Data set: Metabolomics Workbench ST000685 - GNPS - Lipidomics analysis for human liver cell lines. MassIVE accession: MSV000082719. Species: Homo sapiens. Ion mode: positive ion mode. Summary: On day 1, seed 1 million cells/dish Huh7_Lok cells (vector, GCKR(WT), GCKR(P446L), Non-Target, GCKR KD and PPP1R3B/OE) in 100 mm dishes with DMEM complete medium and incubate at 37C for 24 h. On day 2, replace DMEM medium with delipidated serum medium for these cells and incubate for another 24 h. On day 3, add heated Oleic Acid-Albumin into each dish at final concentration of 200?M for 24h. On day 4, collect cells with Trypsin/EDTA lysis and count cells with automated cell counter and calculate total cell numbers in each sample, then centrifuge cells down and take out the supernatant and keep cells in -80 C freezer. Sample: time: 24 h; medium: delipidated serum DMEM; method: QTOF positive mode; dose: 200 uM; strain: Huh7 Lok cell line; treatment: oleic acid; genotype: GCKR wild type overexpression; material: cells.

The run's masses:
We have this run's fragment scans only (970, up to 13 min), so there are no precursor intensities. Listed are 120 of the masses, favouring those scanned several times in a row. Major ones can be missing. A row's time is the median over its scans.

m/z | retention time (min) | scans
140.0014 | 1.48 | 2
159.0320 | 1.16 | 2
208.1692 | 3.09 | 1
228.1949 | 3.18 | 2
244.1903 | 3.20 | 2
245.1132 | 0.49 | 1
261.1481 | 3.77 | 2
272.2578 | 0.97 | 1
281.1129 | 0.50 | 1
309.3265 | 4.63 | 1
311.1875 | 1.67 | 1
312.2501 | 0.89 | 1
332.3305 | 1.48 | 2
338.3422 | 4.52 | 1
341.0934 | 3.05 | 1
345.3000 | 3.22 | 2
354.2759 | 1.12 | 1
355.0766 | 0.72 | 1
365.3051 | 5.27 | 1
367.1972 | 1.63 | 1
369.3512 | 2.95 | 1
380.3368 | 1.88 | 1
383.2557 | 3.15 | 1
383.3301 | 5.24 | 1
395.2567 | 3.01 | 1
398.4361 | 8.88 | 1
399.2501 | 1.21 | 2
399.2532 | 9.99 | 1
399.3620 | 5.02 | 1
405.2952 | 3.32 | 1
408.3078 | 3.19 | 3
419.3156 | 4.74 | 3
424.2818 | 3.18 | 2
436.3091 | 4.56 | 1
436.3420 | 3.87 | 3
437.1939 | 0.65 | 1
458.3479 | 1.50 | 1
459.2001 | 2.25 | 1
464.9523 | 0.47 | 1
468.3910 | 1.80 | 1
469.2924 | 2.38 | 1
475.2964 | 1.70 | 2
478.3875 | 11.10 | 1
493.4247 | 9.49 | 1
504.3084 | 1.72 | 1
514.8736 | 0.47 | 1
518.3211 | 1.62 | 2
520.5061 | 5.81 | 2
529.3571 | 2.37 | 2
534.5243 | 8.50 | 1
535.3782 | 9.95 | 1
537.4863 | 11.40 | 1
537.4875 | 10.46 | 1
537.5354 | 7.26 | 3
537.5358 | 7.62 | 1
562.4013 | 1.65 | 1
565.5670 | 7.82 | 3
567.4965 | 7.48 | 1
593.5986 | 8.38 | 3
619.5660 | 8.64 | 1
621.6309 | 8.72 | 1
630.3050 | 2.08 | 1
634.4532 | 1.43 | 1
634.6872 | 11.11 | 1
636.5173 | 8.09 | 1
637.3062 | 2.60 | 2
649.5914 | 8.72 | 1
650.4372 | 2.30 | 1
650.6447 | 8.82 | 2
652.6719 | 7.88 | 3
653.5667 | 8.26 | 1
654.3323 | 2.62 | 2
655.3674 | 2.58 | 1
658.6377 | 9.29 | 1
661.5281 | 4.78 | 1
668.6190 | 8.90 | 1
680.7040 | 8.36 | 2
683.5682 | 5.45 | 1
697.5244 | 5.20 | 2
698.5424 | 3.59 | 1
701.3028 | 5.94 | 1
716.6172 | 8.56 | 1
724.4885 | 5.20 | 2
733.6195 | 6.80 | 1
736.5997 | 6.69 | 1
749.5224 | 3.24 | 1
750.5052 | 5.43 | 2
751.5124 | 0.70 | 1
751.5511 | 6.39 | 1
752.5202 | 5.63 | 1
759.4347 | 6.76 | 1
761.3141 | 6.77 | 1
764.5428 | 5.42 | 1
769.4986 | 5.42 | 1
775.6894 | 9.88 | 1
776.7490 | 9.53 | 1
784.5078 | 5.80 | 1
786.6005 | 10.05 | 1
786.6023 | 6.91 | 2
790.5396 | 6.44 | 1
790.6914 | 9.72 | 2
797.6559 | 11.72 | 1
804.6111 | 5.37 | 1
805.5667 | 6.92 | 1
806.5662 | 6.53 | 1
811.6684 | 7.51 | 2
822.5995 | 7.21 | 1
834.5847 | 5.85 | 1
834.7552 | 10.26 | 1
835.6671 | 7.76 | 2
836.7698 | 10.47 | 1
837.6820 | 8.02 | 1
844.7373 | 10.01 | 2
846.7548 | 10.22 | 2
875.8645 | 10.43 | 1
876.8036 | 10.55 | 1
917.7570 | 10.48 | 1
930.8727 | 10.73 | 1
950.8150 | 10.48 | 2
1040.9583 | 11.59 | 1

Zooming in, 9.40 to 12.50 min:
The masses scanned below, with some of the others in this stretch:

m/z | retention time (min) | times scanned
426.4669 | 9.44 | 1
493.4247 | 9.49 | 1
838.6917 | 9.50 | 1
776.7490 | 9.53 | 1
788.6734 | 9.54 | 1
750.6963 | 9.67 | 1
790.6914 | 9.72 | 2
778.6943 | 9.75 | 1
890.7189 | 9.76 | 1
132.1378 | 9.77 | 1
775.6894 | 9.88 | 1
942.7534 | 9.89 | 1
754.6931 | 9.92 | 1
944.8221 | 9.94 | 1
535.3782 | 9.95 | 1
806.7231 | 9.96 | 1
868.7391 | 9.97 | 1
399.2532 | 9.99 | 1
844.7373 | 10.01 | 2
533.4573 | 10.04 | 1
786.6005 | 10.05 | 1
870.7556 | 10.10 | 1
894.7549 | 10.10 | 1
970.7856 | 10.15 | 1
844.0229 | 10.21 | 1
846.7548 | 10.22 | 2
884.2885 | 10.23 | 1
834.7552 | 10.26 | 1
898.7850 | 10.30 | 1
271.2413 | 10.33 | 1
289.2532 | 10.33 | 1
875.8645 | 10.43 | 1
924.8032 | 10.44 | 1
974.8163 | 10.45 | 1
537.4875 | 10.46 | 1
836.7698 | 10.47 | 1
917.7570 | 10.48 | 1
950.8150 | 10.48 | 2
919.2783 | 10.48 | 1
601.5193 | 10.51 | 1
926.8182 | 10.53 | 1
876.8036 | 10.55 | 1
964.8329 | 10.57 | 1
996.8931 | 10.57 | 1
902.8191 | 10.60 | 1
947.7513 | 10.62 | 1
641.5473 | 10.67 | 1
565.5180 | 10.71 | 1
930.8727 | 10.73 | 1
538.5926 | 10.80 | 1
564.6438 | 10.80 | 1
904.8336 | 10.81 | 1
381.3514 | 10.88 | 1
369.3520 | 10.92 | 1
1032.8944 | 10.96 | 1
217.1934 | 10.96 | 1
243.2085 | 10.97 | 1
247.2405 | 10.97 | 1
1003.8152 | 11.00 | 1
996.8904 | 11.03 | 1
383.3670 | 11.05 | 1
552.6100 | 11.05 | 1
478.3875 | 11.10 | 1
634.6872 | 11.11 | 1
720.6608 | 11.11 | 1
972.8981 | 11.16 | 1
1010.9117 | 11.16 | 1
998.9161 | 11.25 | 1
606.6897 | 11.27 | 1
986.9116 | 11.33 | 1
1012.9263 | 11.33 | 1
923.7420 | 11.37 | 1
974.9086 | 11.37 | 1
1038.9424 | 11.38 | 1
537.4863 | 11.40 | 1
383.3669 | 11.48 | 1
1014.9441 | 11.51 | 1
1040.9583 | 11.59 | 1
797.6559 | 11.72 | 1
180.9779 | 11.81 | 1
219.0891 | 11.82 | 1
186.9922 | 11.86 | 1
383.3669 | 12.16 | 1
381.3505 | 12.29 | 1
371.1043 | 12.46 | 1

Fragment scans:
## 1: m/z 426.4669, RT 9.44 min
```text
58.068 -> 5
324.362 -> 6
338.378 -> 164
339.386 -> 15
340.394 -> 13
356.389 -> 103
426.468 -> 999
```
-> The ion is C28H60NO+. Likely class: Organonitrogen compounds.
Annotated peaks: 338.378: C23H48N+ | 340.394: C23H50N+ | 356.389: C23H50NO+ | 426.468: C28H60NO+ (precursor)

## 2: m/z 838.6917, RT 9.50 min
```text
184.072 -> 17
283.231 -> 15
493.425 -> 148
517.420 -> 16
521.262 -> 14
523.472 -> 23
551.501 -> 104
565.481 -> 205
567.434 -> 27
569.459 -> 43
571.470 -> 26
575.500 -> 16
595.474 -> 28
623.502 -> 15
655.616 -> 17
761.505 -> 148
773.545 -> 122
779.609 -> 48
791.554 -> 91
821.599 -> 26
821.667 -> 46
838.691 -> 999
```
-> The ion is C53H92NO6+. Likely class: Glycerolipids.
Annotated peaks: 493.425: C31H57O4+ | 523.472: C33H63O4+ | 551.501: C35H67O4+ | 565.481: C35H65O5+ | 569.459: C37H61O4+ | 571.470: C37H63O4+ | 575.500: C37H67O4+ | 595.474: C39H63O4+ | 623.502: C41H67O4+ | 655.616: C48H79+ | 821.667: C53H89O6+ | 838.691: C53H92NO6+ (precursor)

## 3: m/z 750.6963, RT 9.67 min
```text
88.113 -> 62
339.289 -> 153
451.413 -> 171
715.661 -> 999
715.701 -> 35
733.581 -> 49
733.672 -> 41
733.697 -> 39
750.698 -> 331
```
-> C47H92NO5+; most likely C47H88O5 as [M+NH4]+. No structure assigned. Likely class: Glycerolipids.
Annotated peaks: 339.289: C21H39O3+ | 451.413: C29H55O3+ | 715.661: C47H87O4+ | 733.672: C47H89O5+ | 750.698: C47H92NO5+ (precursor)

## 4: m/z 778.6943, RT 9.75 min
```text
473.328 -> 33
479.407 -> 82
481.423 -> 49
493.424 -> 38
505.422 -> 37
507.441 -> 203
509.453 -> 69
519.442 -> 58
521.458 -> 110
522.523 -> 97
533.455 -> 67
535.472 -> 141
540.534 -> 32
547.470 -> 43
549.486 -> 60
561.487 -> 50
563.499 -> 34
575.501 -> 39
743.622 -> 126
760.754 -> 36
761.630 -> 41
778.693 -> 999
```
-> The ion is C48H92NO6+. Likely class: Glycerolipids.
Annotated peaks: 479.407: C30H55O4+ | 481.423: C30H57O4+ | 493.424: C31H57O4+ | 505.422: C32H57O4+ | 507.441: C32H59O4+ | 509.453: C32H61O4+ | 519.442: C33H59O4+ | 521.458: C33H61O4+ | 522.523: C34H68NO2+ | 533.455: C34H61O4+ | 535.472: C34H63O4+ | 540.534: C34H70NO3+ | 547.470: C35H63O4+ | 549.486: C35H65O4+ | 561.487: C36H65O4+ | 563.499: C36H67O4+ | 575.501: C37H67O4+ | 778.693: C48H92NO6+ (precursor)

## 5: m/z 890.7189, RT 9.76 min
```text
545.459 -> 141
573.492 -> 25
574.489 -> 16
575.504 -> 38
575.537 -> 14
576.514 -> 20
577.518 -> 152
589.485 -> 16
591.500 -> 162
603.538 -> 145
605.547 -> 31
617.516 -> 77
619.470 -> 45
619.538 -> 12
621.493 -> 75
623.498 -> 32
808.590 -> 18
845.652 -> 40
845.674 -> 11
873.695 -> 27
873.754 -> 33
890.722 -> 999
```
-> The ion is C57H96NO6+.
Annotated peaks: 575.504: C37H67O4+ | 575.537: C38H71O3+ | 576.514: C40H66NO+ | 577.518: C37H69O4+ | 603.538: C42H69NO+• | 605.547: C39H73O4+ | 619.470: C41H63O4+ | 621.493: C37H67NO6+• | 873.695: C57H93O6+ | 890.722: C57H96NO6+ (precursor)

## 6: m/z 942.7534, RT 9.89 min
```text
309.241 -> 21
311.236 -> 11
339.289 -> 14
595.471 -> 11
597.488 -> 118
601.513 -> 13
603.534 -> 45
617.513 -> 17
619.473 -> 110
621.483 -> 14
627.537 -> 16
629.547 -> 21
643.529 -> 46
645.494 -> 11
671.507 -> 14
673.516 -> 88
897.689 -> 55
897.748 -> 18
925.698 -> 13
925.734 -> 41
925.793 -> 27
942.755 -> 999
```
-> [M+NH4]+ of TG 58:11, C61H96O6 (rule-based lipid annotation).
Annotated peaks: 309.241: C19H33O3+ | 311.236: C22H31O+ | 339.289: C21H39O3+ | 595.471: C39H63O4+ | 597.488: C39H65O4+ | 603.534: C39H71O4+ | 617.513: C39H69O5+ | 619.473: C41H63O4+ | 621.483: C41H65O4+ | 629.547: C41H73O4+ | 643.529: C41H71O5+ | 671.507: C41H69NO6+• | 673.516: C45H69O4+ | 942.755: C61H100NO6+ (precursor)

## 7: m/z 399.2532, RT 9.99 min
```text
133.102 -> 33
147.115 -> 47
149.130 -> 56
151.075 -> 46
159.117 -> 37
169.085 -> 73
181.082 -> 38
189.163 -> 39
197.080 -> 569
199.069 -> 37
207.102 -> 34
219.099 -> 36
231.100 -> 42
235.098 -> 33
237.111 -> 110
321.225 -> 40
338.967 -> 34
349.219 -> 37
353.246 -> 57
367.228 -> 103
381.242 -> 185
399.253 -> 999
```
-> The ion is C25H35O4+.
Annotated peaks: 151.075: C9H11O2+ | 159.117: C12H15+ | 169.085: C9H13O3+ | 189.163: C14H21+ | 197.080: C10H13O4+ | 207.102: C12H15O3+ | 231.100: C14H15O3+ | 237.111: C13H17O4+ | 353.246: C24H33O2+ | 367.228: C24H31O3+ | 381.242: C25H33O3+ | 399.253: C25H35O4+ (precursor)

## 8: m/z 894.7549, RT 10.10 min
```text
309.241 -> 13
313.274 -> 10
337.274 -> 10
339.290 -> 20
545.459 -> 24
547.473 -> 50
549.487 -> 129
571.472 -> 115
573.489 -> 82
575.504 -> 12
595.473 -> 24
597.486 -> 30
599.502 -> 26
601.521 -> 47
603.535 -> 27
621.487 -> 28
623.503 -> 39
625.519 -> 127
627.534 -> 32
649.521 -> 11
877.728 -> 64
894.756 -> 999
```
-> The ion is C57H100NO6+. Likely class: Glycerolipids.
Annotated peaks: 309.241: C19H33O3+ | 313.274: C19H37O3+ | 337.274: C21H37O3+ | 339.290: C21H39O3+ | 547.473: C35H63O4+ | 549.487: C35H65O4+ | 571.472: C37H63O4+ | 573.489: C37H65O4+ | 575.504: C37H67O4+ | 595.473: C39H63O4+ | 597.486: C39H65O4+ | 599.502: C39H67O4+ | 603.535: C39H71O4+ | 621.487: C41H65O4+ | 623.503: C41H67O4+ | 625.519: C41H69O4+ | 627.534: C41H71O4+ | 649.521: C43H69O4+ | 877.728: C57H97O6+ | 894.756: C57H100NO6+ (precursor)

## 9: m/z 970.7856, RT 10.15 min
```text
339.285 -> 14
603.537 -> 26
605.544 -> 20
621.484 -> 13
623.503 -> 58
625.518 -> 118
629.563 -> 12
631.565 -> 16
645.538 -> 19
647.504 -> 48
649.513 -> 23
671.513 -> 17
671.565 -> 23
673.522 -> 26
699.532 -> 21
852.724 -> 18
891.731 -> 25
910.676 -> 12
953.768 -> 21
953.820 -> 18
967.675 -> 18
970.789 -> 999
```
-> The ion is C63H104NO6+. Likely class: Glycerolipids.
Annotated peaks: 621.484: C41H65O4+ | 623.503: C41H67O4+ | 625.518: C41H69O4+ | 629.563: C45H73O+ | 631.565: C41H75O4+ | 647.504: C43H67O4+ | 671.513: C41H69NO6+• | 671.565: C46H73NO2+• | 673.522: C45H69O4+ | 699.532: C47H71O4+ | 852.724: C58H94NO3+ | 891.731: C57H97NO6+• | 970.789: C63H104NO6+ (precursor)

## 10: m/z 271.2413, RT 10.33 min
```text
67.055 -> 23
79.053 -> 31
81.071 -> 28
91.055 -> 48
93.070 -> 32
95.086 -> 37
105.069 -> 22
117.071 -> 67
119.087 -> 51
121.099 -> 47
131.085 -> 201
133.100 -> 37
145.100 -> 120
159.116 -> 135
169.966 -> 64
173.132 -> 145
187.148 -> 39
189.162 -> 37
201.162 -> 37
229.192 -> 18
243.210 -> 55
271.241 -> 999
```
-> The ion is C20H31+.
Annotated peaks: 67.055: C5H7+ | 79.053: C6H7+ | 93.070: C7H9+ | 95.086: C7H11+ | 105.069: C8H9+ | 131.085: C10H11+ | 133.100: C10H13+ | 145.100: C11H13+ | 159.116: C12H15+ | 173.132: C13H17+ | 187.148: C14H19+ | 243.210: C18H27+ | 271.241: C20H31+ (precursor)

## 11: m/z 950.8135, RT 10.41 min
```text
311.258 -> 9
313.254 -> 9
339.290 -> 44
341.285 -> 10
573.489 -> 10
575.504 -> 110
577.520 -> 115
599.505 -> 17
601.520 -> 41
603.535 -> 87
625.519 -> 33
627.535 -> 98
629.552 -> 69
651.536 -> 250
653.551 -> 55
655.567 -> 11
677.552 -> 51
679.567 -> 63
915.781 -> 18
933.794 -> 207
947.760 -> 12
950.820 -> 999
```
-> The ion is C61H108NO6+. Likely class: Glycerolipids.
Annotated peaks: 339.290: C21H39O3+ | 575.504: C37H67O4+ | 577.520: C37H69O4+ | 599.505: C39H67O4+ | 601.520: C39H69O4+ | 603.535: C39H71O4+ | 625.519: C41H69O4+ | 627.535: C41H71O4+ | 651.536: C43H71O4+ | 653.551: C43H73O4+ | 655.567: C43H75O4+ | 677.552: C45H73O4+ | 679.567: C45H75O4+ | 915.781: C61H103O5+ | 933.794: C61H105O6+ | 950.820: C61H108NO6+ (precursor)

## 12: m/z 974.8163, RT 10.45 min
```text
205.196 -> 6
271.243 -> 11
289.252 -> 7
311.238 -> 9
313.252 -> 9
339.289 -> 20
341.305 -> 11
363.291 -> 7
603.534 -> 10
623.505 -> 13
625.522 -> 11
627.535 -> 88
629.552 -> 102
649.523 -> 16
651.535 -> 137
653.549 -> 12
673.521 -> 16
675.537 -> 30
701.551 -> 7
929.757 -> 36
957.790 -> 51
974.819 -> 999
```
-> The ion is C63H108NO6+. Likely class: Glycerolipids.
Annotated peaks: 205.196: C15H25+ | 271.243: C20H31+ | 289.252: C20H33O+ | 311.238: C22H31O+ | 313.252: C22H33O+ | 339.289: C21H39O3+ | 341.305: C21H41O3+ | 363.291: C23H39O3+ | 603.534: C39H71O4+ | 623.505: C41H67O4+ | 627.535: C41H71O4+ | 649.523: C39H71NO6+• | 651.535: C43H71O4+ | 653.549: C43H73O4+ | 673.521: C45H69O4+ | 675.537: C45H71O4+ | 701.551: C47H73O4+ | 929.757: C61H101O6+ | 957.790: C63H105O6+ | 974.819: C63H108NO6+ (precursor)

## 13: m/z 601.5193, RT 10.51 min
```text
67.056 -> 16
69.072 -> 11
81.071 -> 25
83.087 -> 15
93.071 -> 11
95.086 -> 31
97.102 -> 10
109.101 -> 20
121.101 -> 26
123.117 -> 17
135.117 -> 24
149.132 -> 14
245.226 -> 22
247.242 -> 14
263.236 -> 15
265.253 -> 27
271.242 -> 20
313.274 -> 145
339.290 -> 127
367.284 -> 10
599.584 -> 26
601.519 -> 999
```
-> C39H69O4+; most likely C39H70O5 as [M+H-H2O]+. No structure assigned.
Annotated peaks: 95.086: C7H11+ | 97.102: C7H13+ | 109.101: C8H13+ | 121.101: C9H13+ | 123.117: C9H15+ | 135.117: C10H15+ | 149.132: C11H17+ | 245.226: C18H29+ | 247.242: C18H31+ | 263.236: C18H31O+ | 265.253: C18H33O+ | 271.242: C20H31+ | 313.274: C19H37O3+ | 339.290: C21H39O3+ | 367.284: C22H39O4+ | 601.519: C39H69O4+ (precursor)

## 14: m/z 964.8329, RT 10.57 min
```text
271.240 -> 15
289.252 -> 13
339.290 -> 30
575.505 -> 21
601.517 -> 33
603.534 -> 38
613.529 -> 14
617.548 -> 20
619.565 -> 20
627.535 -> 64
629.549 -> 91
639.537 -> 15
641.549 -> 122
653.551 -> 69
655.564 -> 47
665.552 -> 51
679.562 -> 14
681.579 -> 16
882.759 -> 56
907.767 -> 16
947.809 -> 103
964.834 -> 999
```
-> Lipid: TG 59:7 (C62H106O6, [M+NH4]+). Only the total of carbons and double bonds is known.
Annotated peaks: 271.240: C20H31+ | 289.252: C20H33O+ | 339.290: C21H39O3+ | 601.517: C39H69O4+ | 603.534: C39H71O4+ | 617.548: C40H73O4+ | 619.565: C40H75O4+ | 627.535: C41H71O4+ | 629.549: C41H73O4+ | 639.537: C42H71O4+ | 641.549: C42H73O4+ | 653.551: C43H73O4+ | 655.564: C43H75O4+ | 665.552: C44H73O4+ | 679.562: C45H75O4+ | 681.579: C45H77O4+ | 947.809: C62H107O6+ | 964.834: C62H110NO6+ (precursor)

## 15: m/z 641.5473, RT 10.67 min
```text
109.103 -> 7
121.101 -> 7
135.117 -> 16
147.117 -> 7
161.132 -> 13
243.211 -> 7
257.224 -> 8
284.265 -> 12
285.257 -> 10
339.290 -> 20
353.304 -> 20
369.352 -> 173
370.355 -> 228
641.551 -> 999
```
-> Ion formula probably C42H73O4+.

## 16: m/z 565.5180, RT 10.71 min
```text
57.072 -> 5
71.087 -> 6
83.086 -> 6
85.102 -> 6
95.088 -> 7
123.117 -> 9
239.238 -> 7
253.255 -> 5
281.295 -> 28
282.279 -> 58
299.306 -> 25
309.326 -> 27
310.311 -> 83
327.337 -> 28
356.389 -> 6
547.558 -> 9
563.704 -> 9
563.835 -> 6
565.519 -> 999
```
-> Ion formula probably C36H69O4+. The call may need more than this one scan.

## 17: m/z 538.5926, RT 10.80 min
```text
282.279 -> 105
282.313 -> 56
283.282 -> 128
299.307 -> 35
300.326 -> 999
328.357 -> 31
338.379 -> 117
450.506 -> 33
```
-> Tentative formulas, best first: C36H76NO+ 0.84. Top candidate: [M+H]+ of C36H75NO. Assuming C36H76NO+: fragments: 338.379 C23H48N+, 300.326 C19H42NO+, 282.313 C19H40N+.

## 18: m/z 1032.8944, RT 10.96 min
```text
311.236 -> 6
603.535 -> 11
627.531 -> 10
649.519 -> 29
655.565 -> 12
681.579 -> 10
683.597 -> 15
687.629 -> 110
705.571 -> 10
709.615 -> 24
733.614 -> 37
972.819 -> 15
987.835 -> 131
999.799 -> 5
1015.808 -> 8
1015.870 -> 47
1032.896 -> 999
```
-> Ion formula probably C67H118NO6+.
Annotated peaks: 311.236: C22H31O+ | 603.535: C39H71O4+ | 627.531: C41H71O4+ | 649.519: C43H69O4+ | 655.565: C43H75O4+ | 681.579: C45H77O4+ | 683.597: C45H79O4+ | 687.629: C45H83O4+ | 709.615: C47H81O4+ | 733.614: C49H81O4+ | 987.835: C65H111O6+ | 1015.870: C67H115O6+ | 1032.896: C67H118NO6+ (precursor)

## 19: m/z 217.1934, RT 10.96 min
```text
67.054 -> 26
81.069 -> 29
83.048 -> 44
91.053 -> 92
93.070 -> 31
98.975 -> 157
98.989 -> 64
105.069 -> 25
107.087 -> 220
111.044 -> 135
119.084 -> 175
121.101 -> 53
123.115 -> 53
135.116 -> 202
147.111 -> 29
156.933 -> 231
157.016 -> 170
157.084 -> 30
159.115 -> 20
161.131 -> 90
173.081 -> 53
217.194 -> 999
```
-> Losses from the precursor: C4H8 to 161.131. Small ions: 121.101 C9H13+, 105.069 C8H9+, 93.070 C7H9+, 91.053 C7H7+, 67.054 C5H7+.

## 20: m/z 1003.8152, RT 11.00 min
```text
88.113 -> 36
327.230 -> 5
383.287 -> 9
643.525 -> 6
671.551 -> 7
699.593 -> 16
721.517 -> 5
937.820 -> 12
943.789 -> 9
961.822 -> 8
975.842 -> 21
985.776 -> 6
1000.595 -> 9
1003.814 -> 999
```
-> Losses from the precursor: C2H4O2 to 943.789. Small ions: 88.113 C5H14N+.

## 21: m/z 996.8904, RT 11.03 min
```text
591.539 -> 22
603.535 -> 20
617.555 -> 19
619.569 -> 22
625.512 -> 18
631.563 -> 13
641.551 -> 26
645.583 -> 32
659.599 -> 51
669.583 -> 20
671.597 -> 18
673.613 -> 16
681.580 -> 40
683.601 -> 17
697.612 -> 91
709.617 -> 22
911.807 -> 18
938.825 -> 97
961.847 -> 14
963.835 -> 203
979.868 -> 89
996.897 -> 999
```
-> Level 3: TG 61:5 | C64H114O6 | [M+NH4]+. Only the total of carbons and double bonds is known.
Annotated peaks: 591.539: C41H69NO+• | 603.535: C39H71O4+ | 619.569: C43H73NO+• | 631.563: C41H75O4+ | 641.551: C42H73O4+ | 645.583: C42H77O4+ | 659.599: C43H79O4+ | 669.583: C44H77O4+ | 671.597: C44H79O4+ | 673.613: C44H81O4+ | 681.580: C45H77O4+ | 697.612: C46H81O4+ | 911.807: C59H107O6+ | 938.825: C61H110O6+• | 979.868: C64H115O6+ | 996.897: C64H118NO6+ (precursor)

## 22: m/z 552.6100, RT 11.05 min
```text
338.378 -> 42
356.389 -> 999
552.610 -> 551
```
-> The ion is C37H78NO+.
Annotated peaks: 338.378: C23H48N+ | 356.389: C23H50NO+ | 552.610: C37H78NO+ (precursor)

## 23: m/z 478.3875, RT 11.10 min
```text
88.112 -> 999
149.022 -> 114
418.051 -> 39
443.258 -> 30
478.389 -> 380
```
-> Ion formula probably C29H52NO4+.
Annotated peaks: 88.112: C5H14N+ | 149.022: C8H5O3+ | 478.389: C29H52NO4+ (precursor)

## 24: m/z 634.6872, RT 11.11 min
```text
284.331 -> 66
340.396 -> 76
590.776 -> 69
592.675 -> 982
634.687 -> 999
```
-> Losses from the precursor: C2H2O to 592.675. Tentative formulas, best first: C43H88NO+ 0.63. Assuming C43H88NO+: peaks explained: 592.675 C41H86N+, 284.331 C19H42N+.

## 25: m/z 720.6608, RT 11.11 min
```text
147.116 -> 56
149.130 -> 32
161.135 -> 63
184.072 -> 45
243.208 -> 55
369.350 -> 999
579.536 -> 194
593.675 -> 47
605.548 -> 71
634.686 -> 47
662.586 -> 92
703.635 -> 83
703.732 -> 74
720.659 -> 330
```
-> The ion is C49H86NO2+. Likely class: Steroids and steroid derivatives.
Annotated peaks: 147.116: C11H15+ | 369.350: C27H45+ | 579.536: C40H69NO+• | 662.586: C45H76NO2+ | 703.635: C49H83O2+ | 720.659: C49H86NO2+ (precursor)

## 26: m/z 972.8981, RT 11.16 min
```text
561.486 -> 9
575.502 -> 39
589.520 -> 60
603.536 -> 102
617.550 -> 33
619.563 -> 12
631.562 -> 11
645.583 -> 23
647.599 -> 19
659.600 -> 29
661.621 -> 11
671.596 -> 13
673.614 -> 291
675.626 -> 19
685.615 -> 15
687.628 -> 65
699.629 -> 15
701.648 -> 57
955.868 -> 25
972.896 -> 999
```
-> Level 3: TG 59:3 | C62H114O6 | [M+NH4]+.
Annotated peaks: 575.502: C37H67O4+ | 589.520: C38H69O4+ | 603.536: C39H71O4+ | 617.550: C40H73O4+ | 619.563: C40H75O4+ | 645.583: C42H77O4+ | 647.599: C42H79O4+ | 659.600: C43H79O4+ | 671.596: C44H79O4+ | 673.614: C44H81O4+ | 675.626: C44H83O4+ | 685.615: C45H81O4+ | 687.628: C45H83O4+ | 699.629: C46H83O4+ | 955.868: C62H115O6+ | 972.896: C62H118NO6+ (precursor)

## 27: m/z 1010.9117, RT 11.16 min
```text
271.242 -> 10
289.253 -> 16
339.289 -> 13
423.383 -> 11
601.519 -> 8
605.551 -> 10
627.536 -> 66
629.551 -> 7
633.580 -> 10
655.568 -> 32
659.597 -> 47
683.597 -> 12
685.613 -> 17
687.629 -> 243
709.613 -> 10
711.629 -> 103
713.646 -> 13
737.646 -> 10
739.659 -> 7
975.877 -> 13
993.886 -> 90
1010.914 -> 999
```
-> Level 3: TG 62:5 | C65H116O6 | [M+NH4]+.
Annotated peaks: 271.242: C20H31+ | 289.253: C20H33O+ | 339.289: C21H39O3+ | 423.383: C27H51O3+ | 627.536: C41H71O4+ | 633.580: C41H77O4+ | 655.568: C43H75O4+ | 659.597: C43H79O4+ | 683.597: C45H79O4+ | 685.613: C45H81O4+ | 687.629: C45H83O4+ | 709.613: C47H81O4+ | 711.629: C47H83O4+ | 713.646: C47H85O4+ | 737.646: C49H85O4+ | 975.877: C65H115O5+ | 993.886: C65H117O6+ | 1010.914: C65H120NO6+ (precursor)

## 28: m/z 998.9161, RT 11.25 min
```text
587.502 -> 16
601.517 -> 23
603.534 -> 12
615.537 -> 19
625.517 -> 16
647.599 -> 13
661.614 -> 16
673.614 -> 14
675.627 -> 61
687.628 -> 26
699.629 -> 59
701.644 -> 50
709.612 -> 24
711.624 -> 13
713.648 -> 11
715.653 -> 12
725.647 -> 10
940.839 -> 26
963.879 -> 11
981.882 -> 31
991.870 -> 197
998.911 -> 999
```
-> triacylglycerol; TG 61:4; C64H116O6; [M+NH4]+.
Annotated peaks: 587.502: C38H67O4+ | 601.517: C39H69O4+ | 603.534: C39H71O4+ | 615.537: C40H71O4+ | 647.599: C42H79O4+ | 661.614: C43H81O4+ | 673.614: C44H81O4+ | 675.627: C44H83O4+ | 687.628: C45H83O4+ | 699.629: C46H83O4+ | 701.644: C46H85O4+ | 711.624: C47H83O4+ | 713.648: C47H85O4+ | 725.647: C48H85O4+ | 940.839: C61H112O6+• | 981.882: C64H117O6+ | 998.911: C64H120NO6+ (precursor)

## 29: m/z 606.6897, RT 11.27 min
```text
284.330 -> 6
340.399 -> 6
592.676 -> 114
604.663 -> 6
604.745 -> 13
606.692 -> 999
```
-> The ion is C42H88N+. Likely class: Organonitrogen compounds.
Annotated peaks: 284.330: C19H42N+ | 592.676: C41H86N+ | 606.692: C42H88N+ (precursor)

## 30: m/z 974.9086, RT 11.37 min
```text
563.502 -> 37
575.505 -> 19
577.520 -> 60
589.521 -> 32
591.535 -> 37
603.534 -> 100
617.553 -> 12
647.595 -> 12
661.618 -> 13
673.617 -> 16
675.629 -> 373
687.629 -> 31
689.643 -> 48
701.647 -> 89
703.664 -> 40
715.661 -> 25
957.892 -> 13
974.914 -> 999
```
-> Level 3: TG 59:2 | C62H116O6 | [M+NH4]+.
Annotated peaks: 563.502: C36H67O4+ | 575.505: C37H67O4+ | 577.520: C37H69O4+ | 589.521: C38H69O4+ | 591.535: C38H71O4+ | 603.534: C39H71O4+ | 675.629: C44H83O4+ | 687.629: C45H83O4+ | 689.643: C45H85O4+ | 701.647: C46H85O4+ | 715.661: C47H87O4+ | 974.914: C62H120NO6+ (precursor)

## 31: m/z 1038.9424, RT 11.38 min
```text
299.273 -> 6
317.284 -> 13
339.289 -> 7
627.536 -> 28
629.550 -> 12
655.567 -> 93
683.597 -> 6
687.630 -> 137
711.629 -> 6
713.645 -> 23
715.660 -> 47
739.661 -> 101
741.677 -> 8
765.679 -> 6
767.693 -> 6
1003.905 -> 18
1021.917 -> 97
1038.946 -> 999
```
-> Ion formula probably C67H124NO6+.
Annotated peaks: 299.273: C22H35+ | 317.284: C22H37O+ | 339.289: C21H39O3+ | 627.536: C41H71O4+ | 629.550: C41H73O4+ | 655.567: C43H75O4+ | 683.597: C45H79O4+ | 687.630: C45H83O4+ | 711.629: C47H83O4+ | 713.645: C47H85O4+ | 715.660: C47H87O4+ | 739.661: C49H87O4+ | 741.677: C49H89O4+ | 765.679: C51H89O4+ | 767.693: C51H91O4+ | 1003.905: C67H119O5+ | 1021.917: C67H121O6+ | 1038.946: C67H124NO6+ (precursor)

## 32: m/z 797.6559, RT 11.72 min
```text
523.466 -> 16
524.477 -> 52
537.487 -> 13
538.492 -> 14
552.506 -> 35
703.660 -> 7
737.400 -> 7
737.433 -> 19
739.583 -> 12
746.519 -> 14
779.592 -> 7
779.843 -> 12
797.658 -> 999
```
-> Ion formula probably C53H90KO2+. Another ion of the same compound would help confirm this.

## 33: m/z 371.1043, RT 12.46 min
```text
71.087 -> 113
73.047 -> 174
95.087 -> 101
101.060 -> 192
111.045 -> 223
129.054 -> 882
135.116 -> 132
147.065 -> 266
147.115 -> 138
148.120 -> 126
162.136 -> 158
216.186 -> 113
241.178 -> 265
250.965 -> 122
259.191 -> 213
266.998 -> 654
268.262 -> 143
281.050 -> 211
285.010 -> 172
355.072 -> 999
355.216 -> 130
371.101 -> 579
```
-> Small ions: 135.116 C10H15+, 111.045 C6H7O2+.

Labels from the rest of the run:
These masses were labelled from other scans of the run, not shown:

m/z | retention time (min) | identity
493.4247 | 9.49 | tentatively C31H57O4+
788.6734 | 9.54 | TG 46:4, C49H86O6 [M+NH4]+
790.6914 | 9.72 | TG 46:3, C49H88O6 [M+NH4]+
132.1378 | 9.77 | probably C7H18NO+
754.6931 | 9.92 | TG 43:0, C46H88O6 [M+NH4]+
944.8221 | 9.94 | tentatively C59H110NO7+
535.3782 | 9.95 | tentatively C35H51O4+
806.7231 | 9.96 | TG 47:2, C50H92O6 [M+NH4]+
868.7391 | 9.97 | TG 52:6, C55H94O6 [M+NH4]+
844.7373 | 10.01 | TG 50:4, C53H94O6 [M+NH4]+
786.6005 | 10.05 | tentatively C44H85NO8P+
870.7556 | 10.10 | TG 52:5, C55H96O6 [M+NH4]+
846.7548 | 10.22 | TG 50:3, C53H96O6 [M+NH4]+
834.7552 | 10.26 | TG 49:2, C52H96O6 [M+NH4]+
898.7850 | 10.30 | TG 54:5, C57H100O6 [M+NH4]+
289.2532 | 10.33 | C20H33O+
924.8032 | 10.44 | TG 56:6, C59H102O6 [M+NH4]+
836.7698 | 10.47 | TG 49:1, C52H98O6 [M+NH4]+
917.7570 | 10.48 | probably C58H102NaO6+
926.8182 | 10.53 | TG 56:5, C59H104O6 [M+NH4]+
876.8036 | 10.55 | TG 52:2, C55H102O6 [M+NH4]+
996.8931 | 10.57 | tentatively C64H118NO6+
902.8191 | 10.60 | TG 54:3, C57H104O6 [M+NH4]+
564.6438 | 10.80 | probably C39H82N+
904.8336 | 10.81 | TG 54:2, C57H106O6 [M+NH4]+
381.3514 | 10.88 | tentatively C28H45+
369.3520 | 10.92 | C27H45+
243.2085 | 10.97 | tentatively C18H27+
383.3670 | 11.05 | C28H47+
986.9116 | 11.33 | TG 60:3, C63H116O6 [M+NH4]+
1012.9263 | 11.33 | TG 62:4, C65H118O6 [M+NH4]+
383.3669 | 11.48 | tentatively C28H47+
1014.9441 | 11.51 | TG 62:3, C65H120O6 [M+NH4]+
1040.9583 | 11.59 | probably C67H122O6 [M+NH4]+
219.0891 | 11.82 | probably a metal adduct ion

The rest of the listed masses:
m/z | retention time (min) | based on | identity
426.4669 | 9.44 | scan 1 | C28H60NO+
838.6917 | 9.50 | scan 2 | C53H92NO6+
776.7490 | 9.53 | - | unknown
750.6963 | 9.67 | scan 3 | probably C47H88O5 [M+NH4]+
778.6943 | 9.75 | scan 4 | C48H92NO6+
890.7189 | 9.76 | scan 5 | C57H96NO6+
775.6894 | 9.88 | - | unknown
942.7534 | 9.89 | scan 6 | TG 58:11, C61H96O6 [M+NH4]+
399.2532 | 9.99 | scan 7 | C25H35O4+
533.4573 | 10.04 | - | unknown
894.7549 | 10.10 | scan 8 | C57H100NO6+
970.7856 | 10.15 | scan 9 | C63H104NO6+
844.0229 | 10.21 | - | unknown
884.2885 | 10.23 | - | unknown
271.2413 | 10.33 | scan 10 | C20H31+
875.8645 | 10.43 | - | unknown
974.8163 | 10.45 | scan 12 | C63H108NO6+
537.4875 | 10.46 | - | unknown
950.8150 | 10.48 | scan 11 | C61H108NO6+
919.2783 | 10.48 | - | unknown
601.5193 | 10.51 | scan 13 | probably C39H70O5 [M+H-H2O]+
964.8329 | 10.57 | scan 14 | TG 59:7, C62H106O6 [M+NH4]+
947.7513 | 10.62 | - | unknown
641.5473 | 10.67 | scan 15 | tentatively C42H73O4+
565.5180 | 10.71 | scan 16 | tentatively C36H69O4+
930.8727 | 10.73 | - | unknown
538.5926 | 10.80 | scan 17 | unknown
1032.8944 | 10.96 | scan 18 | tentatively C67H118NO6+
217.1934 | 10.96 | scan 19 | unknown
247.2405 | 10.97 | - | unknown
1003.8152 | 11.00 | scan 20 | unknown
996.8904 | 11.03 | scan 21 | TG 61:5, C64H114O6 [M+NH4]+
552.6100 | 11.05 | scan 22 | C37H78NO+
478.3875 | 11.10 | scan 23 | tentatively C29H52NO4+
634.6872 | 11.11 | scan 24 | unknown
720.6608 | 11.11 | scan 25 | C49H86NO2+
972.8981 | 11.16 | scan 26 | TG 59:3, C62H114O6 [M+NH4]+
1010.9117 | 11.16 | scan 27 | TG 62:5, C65H116O6 [M+NH4]+
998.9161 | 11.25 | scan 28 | TG 61:4, C64H116O6 [M+NH4]+
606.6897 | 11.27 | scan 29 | C42H88N+
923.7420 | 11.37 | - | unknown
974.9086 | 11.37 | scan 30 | TG 59:2, C62H116O6 [M+NH4]+
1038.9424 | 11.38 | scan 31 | tentatively C67H124NO6+
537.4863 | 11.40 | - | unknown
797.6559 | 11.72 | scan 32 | tentatively C53H90KO2+
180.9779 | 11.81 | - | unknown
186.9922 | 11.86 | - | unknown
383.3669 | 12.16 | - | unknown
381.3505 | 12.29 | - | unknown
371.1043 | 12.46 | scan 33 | unknown